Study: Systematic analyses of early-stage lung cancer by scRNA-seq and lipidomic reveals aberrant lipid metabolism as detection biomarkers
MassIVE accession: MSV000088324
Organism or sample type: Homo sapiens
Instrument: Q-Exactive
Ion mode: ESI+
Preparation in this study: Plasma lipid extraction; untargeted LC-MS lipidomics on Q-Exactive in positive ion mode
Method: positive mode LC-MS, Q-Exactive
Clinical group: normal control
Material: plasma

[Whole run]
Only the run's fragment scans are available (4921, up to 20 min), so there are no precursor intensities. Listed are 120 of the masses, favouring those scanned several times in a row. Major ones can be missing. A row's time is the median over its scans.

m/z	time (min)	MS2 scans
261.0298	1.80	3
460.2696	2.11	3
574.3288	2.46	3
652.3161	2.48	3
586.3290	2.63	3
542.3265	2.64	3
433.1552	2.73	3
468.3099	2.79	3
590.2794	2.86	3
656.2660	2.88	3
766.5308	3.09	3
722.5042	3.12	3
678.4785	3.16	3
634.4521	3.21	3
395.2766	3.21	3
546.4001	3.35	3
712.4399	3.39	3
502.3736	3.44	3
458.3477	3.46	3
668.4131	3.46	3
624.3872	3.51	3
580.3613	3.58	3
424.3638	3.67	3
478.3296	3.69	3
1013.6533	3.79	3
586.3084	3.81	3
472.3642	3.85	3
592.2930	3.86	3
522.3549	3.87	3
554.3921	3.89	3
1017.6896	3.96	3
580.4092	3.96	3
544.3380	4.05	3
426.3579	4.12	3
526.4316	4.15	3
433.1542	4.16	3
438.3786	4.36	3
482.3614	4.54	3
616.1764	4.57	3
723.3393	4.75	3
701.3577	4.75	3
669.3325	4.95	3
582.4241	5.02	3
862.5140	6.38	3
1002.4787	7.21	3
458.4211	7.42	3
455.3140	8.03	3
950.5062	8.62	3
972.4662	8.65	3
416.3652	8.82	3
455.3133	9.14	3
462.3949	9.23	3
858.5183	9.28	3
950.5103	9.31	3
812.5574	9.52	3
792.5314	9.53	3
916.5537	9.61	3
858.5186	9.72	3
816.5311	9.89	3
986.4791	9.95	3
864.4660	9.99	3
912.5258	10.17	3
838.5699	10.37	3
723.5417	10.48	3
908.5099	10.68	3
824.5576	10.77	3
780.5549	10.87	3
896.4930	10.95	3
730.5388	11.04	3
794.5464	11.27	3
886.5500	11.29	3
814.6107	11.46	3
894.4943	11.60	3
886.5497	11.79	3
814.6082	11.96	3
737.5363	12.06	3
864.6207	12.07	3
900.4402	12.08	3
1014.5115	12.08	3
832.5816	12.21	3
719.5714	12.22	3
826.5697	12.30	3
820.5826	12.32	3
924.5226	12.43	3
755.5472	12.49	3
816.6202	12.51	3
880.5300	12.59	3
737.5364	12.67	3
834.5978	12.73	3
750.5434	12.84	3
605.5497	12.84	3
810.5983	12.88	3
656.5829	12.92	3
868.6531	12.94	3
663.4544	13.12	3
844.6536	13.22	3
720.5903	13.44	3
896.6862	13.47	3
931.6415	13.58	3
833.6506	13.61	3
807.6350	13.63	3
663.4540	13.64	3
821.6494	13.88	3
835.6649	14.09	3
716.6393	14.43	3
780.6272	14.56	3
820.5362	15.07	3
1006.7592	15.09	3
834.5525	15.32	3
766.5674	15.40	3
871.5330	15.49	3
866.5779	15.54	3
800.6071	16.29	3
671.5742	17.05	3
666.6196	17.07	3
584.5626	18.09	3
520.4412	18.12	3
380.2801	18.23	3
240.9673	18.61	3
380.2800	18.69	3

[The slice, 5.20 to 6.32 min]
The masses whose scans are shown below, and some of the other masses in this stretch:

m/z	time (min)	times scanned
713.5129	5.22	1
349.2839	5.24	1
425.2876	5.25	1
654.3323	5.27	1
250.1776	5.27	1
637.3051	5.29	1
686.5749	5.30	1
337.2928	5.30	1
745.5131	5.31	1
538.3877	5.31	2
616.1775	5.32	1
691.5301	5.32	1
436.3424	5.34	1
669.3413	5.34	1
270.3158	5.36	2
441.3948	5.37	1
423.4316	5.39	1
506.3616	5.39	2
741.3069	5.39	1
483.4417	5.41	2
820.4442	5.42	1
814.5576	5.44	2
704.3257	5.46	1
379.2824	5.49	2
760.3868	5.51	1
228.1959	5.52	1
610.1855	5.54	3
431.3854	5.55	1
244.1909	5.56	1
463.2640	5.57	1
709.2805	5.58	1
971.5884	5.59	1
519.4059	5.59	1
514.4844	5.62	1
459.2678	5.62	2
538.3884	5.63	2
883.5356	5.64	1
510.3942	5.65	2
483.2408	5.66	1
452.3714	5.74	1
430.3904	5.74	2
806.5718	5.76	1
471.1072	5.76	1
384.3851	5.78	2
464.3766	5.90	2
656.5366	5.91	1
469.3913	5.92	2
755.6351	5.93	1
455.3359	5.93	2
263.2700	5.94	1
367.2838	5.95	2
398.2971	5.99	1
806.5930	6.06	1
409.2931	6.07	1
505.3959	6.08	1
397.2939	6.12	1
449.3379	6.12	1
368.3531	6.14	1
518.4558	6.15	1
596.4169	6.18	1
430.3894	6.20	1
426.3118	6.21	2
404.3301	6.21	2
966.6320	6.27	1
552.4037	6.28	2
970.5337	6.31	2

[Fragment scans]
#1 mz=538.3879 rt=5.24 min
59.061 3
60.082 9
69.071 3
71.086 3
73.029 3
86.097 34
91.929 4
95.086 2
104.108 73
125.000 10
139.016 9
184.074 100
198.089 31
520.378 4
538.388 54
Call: Fragments are those of a lysophosphatidylcholine. Mass fits LPC 19:0, C27H56NO7P, as [M+H]+. The spectrum gives chain length, not branching or attachment site.
Assigned peaks: 538.388 precursor; 520.378 C27H55NO6P+; 198.089 C6H17NO4P+; 184.074 C5H15NO4P+; 139.016 C3H8O4P+; 125.000 C2H6O4P+; 104.108 C5H14NO+; 86.097 C5H12N+; 60.082 C3H10N+

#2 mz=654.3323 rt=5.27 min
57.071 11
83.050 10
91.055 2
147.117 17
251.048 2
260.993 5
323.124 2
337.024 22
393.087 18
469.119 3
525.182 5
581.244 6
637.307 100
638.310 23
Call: [M+NH4]+ of C33H50O8P2; best candidate, uncertain: CC(C)(C)c1ccc(OP2(=O)OCC3(CO2)COP(=O)(Oc2ccc(C(C)(C)C)cc2C(C)(C)C)OC3)c(C(C)(C)C)c1. (p = 0.63).
Ranked candidates for C33H50O8P2 [M+NH4]+: CC(C)(C)c1ccc(OP2(=O)OCC3(CO2)COP(=O)(Oc2ccc(C(C)(C)C)cc2C(C)(C)C)OC3)c(C(C)(C)C)c1, p=63%; other, p=37%
Assigned peaks: 637.307 C33H51O8P2+; 581.244 C29H43O8P2+; 525.182 C25H35O8P2+; 393.087 C15H23O8P2+; 260.993 C5H11O8P2+; 147.117 C11H15+; 83.050 C5H7O+; 57.071 C4H9+

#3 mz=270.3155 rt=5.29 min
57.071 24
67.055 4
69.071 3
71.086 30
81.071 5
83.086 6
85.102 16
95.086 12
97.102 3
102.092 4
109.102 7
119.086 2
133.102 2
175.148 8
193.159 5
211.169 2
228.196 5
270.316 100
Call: Composition C18H40N+; not identified further. (p = 0.98). Class: Organonitrogen compounds. A better scan would help confirm this.
Assigned peaks: 270.316 precursor; 97.102 C7H13+; 85.102 C6H13+; 83.086 C6H11+; 71.086 C5H11+; 69.071 C5H9+; 57.071 C4H9+

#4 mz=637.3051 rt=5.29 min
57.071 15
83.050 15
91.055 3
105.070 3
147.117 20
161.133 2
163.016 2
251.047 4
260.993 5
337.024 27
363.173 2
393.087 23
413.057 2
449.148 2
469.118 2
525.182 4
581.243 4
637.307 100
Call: Elutes with scan 2, and the two masses fit one molecule, C33H50O8P2, as [M+NH4]+ there and [M+H]+ here. From this scan alone: Tentative composition C23H46N6NaO13+. A better scan would help confirm this. (p = 0.72).
Assigned peaks: 637.307 precursor; 581.243 C19H38N6NaO13+; 525.182 C15H30N6NaO13+; 469.118 C11H22N6NaO13+; 161.133 C12H17+; 147.117 C11H15+; 105.070 C8H9+; 91.055 C7H7+; 83.050 C5H7O+; 57.071 C4H9+

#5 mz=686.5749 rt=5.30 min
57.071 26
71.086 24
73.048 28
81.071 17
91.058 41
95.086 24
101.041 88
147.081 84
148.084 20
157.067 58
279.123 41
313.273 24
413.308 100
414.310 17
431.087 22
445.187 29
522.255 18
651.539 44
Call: Lipid: DG 16:0_24:6 (C43H72O5, [M+NH4]+). Chain lengths come from the fragments; sn-positions and double-bond positions are open.
Assigned peaks: 651.539 C43H71O4+; 413.308 C27H41O3+; 313.273 C19H37O3+; 279.123 C15H19O5+; 157.067 C11H9O+; 147.081 C10H11O+; 95.086 C7H11+; 81.071 C6H9+; 71.086 C5H11+; 57.071 C4H9+

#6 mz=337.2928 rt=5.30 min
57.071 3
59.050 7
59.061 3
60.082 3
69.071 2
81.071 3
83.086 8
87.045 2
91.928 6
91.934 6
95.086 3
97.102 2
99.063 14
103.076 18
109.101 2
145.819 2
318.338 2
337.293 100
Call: By mass alone: 109.101 C8H13+, 97.102 C7H13+, 95.086 C7H11+, 87.045 C4H7O2+, 83.086 C6H11+, 81.071 C6H9+, 69.071 C5H9+, 60.082 C3H10N+, 59.061 C2H7N2+, 59.050 C3H7O+, 57.071 C4H9+. No confident formula. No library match.

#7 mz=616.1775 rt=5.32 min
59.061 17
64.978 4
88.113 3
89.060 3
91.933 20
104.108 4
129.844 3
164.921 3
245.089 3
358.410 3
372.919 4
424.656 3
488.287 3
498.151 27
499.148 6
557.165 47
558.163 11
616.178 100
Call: By mass alone: 104.108 C5H14NO+, 89.060 C4H9O2+, 88.113 C5H14N+, 59.061 C2H7N2+. No confident formula. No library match.

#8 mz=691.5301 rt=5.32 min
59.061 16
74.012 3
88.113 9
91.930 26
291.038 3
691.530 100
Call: Appears at about the same time as scan 5, and together they fit one molecule, C43H72O5, as [M+NH4]+ there and [M+Na]+ here. From this scan alone: By mass alone: 88.113 C5H14N+, 59.061 C2H7N2+. No confident formula. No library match.

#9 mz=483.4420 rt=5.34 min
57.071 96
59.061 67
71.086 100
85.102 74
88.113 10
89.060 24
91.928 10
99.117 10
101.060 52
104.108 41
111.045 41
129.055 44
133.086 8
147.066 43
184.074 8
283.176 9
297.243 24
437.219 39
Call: Ion C30H59O4+, likely [M+H]+ of C30H58O4; structure open. (p = 0.74).
Ranked candidates for C30H58O4 [M+H]+: bis(10-methylundecyl) hexanedioate, CC(C)CCCCCCCCCOC(=O)CCCCC(=O)OCCCCCCCCCC(C)C, p=7%; didodecyl hexanedioate, CCCCCCCCCCCCOC(=O)CCCCC(=O)OCCCCCCCCCCCC, p=4%; other, p=89%
Assigned peaks: 297.243 C18H33O3+; 147.066 C6H11O4+; 129.055 C6H9O3+; 111.045 C6H7O2+; 101.060 C5H9O2+; 99.117 C7H15+; 85.102 C6H13+; 71.086 C5H11+; 57.071 C4H9+

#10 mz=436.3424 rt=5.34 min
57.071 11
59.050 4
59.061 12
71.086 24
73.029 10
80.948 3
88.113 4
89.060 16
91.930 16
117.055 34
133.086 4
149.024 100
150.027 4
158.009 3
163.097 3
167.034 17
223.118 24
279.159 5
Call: Tentative composition C26H46NO4+. (p = 0.88). Class: Benzene and substituted derivatives.
Ranked candidates for C26H42O4 [M+NH4]+: Diisononyl phthalate, CC(C)CCCCCCOC(=O)c1ccccc1C(=O)OCCCCCCC(C)C, p=26%; Dinonyl phthalate, CCCCCCCCCOC(=O)c1ccccc1C(=O)OCCCCCCCCC, p=4%; Octyl decyl phthalate, CCCCCCCCCCOC(=O)c1ccccc1C(=O)OCCCCCCCC, p=4%; other, p=66%
Assigned peaks: 279.159 C16H23O4+; 167.034 C8H7O4+; 149.024 C8H5O3+; 117.055 C5H9O3+; 73.029 C3H5O2+; 71.086 C5H11+; 57.071 C4H9+

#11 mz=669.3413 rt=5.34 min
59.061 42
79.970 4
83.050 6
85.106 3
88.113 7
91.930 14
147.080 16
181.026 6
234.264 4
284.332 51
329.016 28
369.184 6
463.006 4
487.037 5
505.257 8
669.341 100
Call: By mass alone: 88.113 C5H14N+, 59.061 C2H7N2+. No confident formula. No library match.

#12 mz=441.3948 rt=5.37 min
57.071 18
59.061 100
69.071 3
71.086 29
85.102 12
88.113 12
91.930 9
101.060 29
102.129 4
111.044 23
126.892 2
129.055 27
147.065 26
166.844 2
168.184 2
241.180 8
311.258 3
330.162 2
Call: Ion C27H53O4+, likely [M+H]+ of C27H52O4; structure open. (p = 0.90). Class: Fatty Acyls.
Ranked candidates for C27H52O4 [M+H]+: CCCCCCCCCCCCCOC(=O)CCCCC(=O)OCCCCCCCC (in silico), p=14%; other, p=86%
Assigned peaks: 241.180 C14H25O3+; 147.065 C6H11O4+; 129.055 C6H9O3+; 111.044 C6H7O2+; 101.060 C5H9O2+; 85.102 C6H13+; 71.086 C5H11+; 57.071 C4H9+

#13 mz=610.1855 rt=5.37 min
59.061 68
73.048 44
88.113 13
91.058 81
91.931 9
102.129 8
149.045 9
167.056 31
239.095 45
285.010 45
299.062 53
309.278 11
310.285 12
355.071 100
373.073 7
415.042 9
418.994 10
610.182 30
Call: Reads as siloxane background ion. (p = 0.95)

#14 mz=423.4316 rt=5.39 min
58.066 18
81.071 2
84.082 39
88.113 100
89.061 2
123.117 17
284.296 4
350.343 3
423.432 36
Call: [M+H]+ of C27H54N2O; probably N-(2,2,6,6-tetramethylpiperidin-4-yl)octadecanamide, CCCCCCCCCCCCCCCCCC(=O)NC1CC(C)(C)NC(C)(C)C1 or a near isomer. (p = 0.74).
Assigned peaks: 423.432 precursor; 123.117 C9H15+; 88.113 C5H14N+; 84.082 C5H10N+; 58.066 C3H8N+

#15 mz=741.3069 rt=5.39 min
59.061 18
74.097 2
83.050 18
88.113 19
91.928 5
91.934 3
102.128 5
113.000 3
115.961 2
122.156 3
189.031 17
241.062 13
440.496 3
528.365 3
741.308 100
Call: By mass alone: 102.128 C6H16N+, 88.113 C5H14N+, 74.097 C4H12N+, 59.061 C2H7N2+. No confident formula. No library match.

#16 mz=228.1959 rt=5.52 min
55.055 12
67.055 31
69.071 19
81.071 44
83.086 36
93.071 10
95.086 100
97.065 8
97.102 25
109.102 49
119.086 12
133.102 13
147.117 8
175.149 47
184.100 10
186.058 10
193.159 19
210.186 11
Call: Composition C13H26NO2+; not identified further. (p = 1.00). Class: Fatty Acyls.
Assigned peaks: 210.186 C13H24NO+; 193.159 C13H21O+; 175.149 C13H19+; 147.117 C11H15+; 133.102 C10H13+; 119.086 C9H11+; 109.102 C8H13+; 97.102 C7H13+; 97.065 C6H9O+; 95.086 C7H11+; 93.071 C7H9+; 83.086 C6H11+; 81.071 C6H9+; 69.071 C5H9+; 67.055 C5H7+; 55.055 C4H7+

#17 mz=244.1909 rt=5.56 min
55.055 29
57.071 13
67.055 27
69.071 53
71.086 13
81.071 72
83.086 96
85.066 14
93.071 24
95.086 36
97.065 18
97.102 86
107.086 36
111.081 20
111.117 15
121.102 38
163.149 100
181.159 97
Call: Ion C13H26NO3+, likely [M+H]+ of C13H25NO3; structure open. (p = 0.92). Class: Fatty Acyls.
Ranked candidates for C13H25NO3 [M+H]+: 13-amino-13-oxotridecanoic acid, NC(=O)CCCCCCCCCCCC(=O)O (in silico), p=13%; other, p=87%
Assigned peaks: 181.159 C12H21O+; 163.149 C12H19+; 121.102 C9H13+; 111.117 C8H15+; 111.081 C7H11O+; 107.086 C8H11+; 97.102 C7H13+; 97.065 C6H9O+; 95.086 C7H11+; 93.071 C7H9+; 85.066 C5H9O+; 83.086 C6H11+; 81.071 C6H9+; 71.086 C5H11+; 69.071 C5H9+; 67.055 C5H7+; 57.071 C4H9+; 55.055 C4H7+

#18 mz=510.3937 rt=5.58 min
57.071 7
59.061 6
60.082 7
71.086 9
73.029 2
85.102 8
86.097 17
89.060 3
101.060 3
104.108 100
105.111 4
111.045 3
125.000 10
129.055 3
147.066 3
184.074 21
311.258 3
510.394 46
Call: C26H56NO6P, seen as [M+H]+: LPC O-18:0. Branching and the place of the chain on the backbone are not determined. Belongs to ether lysophosphatidylcholine.
Assigned peaks: 510.394 precursor; 184.074 C5H15NO4P+; 125.000 C2H6O4P+; 104.108 C5H14NO+; 86.097 C5H12N+; 85.102 C6H13+; 71.086 C5H11+; 60.082 C3H10N+; 57.071 C4H9+

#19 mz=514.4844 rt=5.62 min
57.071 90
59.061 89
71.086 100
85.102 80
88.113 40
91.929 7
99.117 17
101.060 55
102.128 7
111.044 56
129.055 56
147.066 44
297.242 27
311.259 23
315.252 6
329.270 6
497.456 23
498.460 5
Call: Composition C31H64NO4+; not identified further. (p = 1.00). Class: Fatty Acyls.
Assigned peaks: 497.456 C31H61O4+; 329.270 C19H37O4+; 315.252 C18H35O4+; 147.066 C6H11O4+; 129.055 C6H9O3+; 111.044 C6H7O2+; 101.060 C5H9O2+; 99.117 C7H15+; 85.102 C6H13+; 71.086 C5H11+; 57.071 C4H9+

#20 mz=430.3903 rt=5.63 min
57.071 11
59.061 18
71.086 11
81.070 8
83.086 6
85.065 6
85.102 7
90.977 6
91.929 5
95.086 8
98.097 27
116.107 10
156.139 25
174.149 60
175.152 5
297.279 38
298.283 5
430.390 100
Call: Ion C25H52NO4+, likely [M+H]+ of C25H51NO4; structure open. (p = 0.97). Class: Fatty Acyls.
Ranked candidates for C25H51NO4 [M+H]+: CCCCCCCCCCCCCCCC(=O)OC(C)CN(CC(C)O)CC(C)O (in silico), p=19%; other, p=81%
Assigned peaks: 430.390 precursor; 297.279 C19H37O2+; 174.149 C9H20NO2+; 156.139 C9H18NO+; 116.107 C6H14NO+; 98.097 C6H12N+; 95.086 C7H11+; 85.102 C6H13+; 85.065 C5H9O+; 83.086 C6H11+; 81.070 C6H9+; 71.086 C5H11+; 57.071 C4H9+

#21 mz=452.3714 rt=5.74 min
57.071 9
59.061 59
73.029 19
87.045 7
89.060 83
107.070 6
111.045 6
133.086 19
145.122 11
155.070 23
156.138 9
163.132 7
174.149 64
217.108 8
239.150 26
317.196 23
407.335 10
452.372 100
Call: Comes out with scan 20, and together they fit one molecule, C25H51NO4, as [M+H]+ there and [M+Na]+ here. So this ion is probably C25H51NNaO4+.
Assigned peaks: 452.372 precursor; 174.149 C9H20NO2+; 155.070 C8H11O3+; 145.122 C8H17O2+; 111.045 C6H7O2+; 107.070 C4H11O3+; 87.045 C4H7O2+; 73.029 C3H5O2+; 57.071 C4H9+

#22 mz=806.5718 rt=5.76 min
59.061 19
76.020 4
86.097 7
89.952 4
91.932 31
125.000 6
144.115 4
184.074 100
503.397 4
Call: Lipid: PC 38:6 (C46H80NO8P, [M+H]+).
Assigned peaks: 184.074 C5H15NO4P+; 125.000 C2H6O4P+; 86.097 C5H12N+

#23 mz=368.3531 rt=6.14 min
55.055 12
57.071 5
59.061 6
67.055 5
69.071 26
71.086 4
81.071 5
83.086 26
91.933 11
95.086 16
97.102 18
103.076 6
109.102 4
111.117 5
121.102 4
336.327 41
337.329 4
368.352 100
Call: Ion C23H46NO2+, likely [M+H]+ of C23H45NO2; structure open. (p = 0.91).
Assigned peaks: 368.352 precursor; 336.327 C22H42NO+; 121.102 C9H13+; 111.117 C8H15+; 109.102 C8H13+; 103.076 C5H11O2+; 97.102 C7H13+; 95.086 C7H11+; 83.086 C6H11+; 81.071 C6H9+; 71.086 C5H11+; 69.071 C5H9+; 67.055 C5H7+; 57.071 C4H9+; 55.055 C4H7+

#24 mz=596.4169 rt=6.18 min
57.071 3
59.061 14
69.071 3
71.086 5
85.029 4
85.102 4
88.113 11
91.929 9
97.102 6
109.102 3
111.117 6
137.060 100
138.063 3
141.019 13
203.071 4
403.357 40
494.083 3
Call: Ion C33H58NO8+, likely [M+NH4]+ of C33H54O8; structure open. (p = 0.97).
Assigned peaks: 403.357 C27H47O2+; 141.019 C6H5O4+; 137.060 C8H9O2+; 111.117 C8H15+; 97.102 C7H13+; 85.102 C6H13+; 85.029 C4H5O2+; 71.086 C5H11+

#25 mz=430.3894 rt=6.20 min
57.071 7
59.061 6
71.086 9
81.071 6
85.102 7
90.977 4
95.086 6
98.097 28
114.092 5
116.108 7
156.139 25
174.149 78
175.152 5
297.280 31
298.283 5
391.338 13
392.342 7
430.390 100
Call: Ion C25H52NO4+, likely [M+H]+ of C25H51NO4; structure open. (p = 0.96).
Ranked candidates for C25H51NO4 [M+H]+: CCCCCCCCCCCCCCCC(=O)OC(C)CN(CC(C)O)CC(C)O (in silico), p=19%; other, p=81%
Assigned peaks: 430.390 precursor; 297.280 C19H37O2+; 174.149 C9H20NO2+; 156.139 C9H18NO+; 116.108 C6H14NO+; 114.092 C6H12NO+; 98.097 C6H12N+; 95.086 C7H11+; 85.102 C6H13+; 81.071 C6H9+; 71.086 C5H11+; 57.071 C4H9+

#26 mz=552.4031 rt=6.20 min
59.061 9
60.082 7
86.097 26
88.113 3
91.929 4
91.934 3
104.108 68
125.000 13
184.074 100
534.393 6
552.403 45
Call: Fragments are those of a lysophosphatidylcholine. Mass fits LPC 20:0, C28H58NO7P, as [M+H]+. The spectrum gives chain length, not branching or attachment site.
Assigned peaks: 552.403 precursor; 534.393 C28H57NO6P+; 184.074 C5H15NO4P+; 125.000 C2H6O4P+; 104.108 C5H14NO+; 86.097 C5H12N+; 60.082 C3H10N+

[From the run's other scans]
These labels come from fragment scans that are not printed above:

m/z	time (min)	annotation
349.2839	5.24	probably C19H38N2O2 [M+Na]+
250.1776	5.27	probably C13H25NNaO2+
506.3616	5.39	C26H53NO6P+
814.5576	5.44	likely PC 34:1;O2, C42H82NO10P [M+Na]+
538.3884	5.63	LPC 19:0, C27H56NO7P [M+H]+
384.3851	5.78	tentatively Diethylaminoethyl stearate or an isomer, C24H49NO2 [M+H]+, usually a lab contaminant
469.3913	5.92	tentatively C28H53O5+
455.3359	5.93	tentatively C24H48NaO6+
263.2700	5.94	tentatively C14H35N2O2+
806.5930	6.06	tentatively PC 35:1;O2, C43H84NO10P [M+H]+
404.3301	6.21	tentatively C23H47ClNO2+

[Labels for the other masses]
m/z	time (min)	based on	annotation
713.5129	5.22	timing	probably [M+2Na-H]+ of the molecule that gives 686.5749 (DG 16:0_24:6)
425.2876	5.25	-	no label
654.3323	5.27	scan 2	tentatively CC(C)(C)c1ccc(OP2(=O)OCC3(CO2)COP(=O)(Oc2ccc(C(C)(C)C)cc2C(C)(C)C)OC3)c(C(C)(C)C)c1, C33H50O8P2 [M+NH4]+, usually a lab contaminant
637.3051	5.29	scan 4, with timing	tentatively C23H46N6NaO13+, though it may just be [M+H]+ of the molecule that gives 654.3323 (C33H50O8P2), usually a lab contaminant
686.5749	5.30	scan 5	DG 16:0_24:6, C43H72O5 [M+NH4]+
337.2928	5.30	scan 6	no label
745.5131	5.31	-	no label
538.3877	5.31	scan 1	LPC 19:0, C27H56NO7P [M+H]+
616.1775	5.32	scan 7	no label
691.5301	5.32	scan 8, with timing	probably [M+Na]+ of the molecule that gives 686.5749 (DG 16:0_24:6)
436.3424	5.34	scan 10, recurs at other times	tentatively C26H46NO4+ (perhaps background, or a peak's tail)
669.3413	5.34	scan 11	no label
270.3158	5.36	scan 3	probably C18H40N+
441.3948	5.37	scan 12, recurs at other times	probably C27H52O4 [M+H]+ (perhaps background, or a peak's tail)
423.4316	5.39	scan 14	likely N-(2,2,6,6-tetramethylpiperidin-4-yl)octadecanamide or an isomer, C27H54N2O [M+H]+, usually a lab contaminant
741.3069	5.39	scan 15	no label
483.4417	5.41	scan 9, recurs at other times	probably C30H58O4 [M+H]+ (perhaps background, or a peak's tail)
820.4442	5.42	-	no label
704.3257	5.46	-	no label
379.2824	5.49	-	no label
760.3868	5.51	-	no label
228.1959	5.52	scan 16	C13H26NO2+
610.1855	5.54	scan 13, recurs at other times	probably a siloxane background ion (perhaps background, or a peak's tail)
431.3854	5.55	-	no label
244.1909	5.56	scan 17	probably C13H25NO3 [M+H]+
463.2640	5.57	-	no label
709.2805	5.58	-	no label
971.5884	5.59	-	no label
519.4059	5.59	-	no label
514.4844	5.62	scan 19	C31H64NO4+
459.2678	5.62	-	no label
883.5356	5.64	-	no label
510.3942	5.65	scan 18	putatively LPC O-18:0, C26H56NO6P [M+H]+
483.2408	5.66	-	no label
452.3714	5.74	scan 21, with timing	probably [M+Na]+ of the molecule that gives 430.3904 (C25H51NO4)
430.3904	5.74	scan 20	probably C25H51NO4 [M+H]+
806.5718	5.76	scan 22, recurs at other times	PC 38:6, C46H80NO8P [M+H]+ (perhaps background, or a peak's tail)
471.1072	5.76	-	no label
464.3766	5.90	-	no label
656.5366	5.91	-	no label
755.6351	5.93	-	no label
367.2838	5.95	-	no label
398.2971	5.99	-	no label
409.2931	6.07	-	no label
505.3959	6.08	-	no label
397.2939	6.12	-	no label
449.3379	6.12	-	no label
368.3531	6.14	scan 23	probably C23H45NO2 [M+H]+
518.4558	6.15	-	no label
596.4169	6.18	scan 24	probably C33H54O8 [M+NH4]+
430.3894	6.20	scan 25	probably C25H51NO4 [M+H]+
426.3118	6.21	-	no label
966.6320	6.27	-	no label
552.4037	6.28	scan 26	LPC 20:0, C28H58NO7P [M+H]+
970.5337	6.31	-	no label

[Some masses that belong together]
- At 5.30 min, 3 masses probably come from one molecule, DG 16:0_24:6 (C43H72O5): 686.5749 [M+NH4]+, 691.5301 [M+Na]+ and 713.5129 [M+2Na-H]+.
- At 5.74 min, 2 masses probably come from one molecule, C25H51NO4: 430.3904 [M+H]+ and 452.3714 [M+Na]+.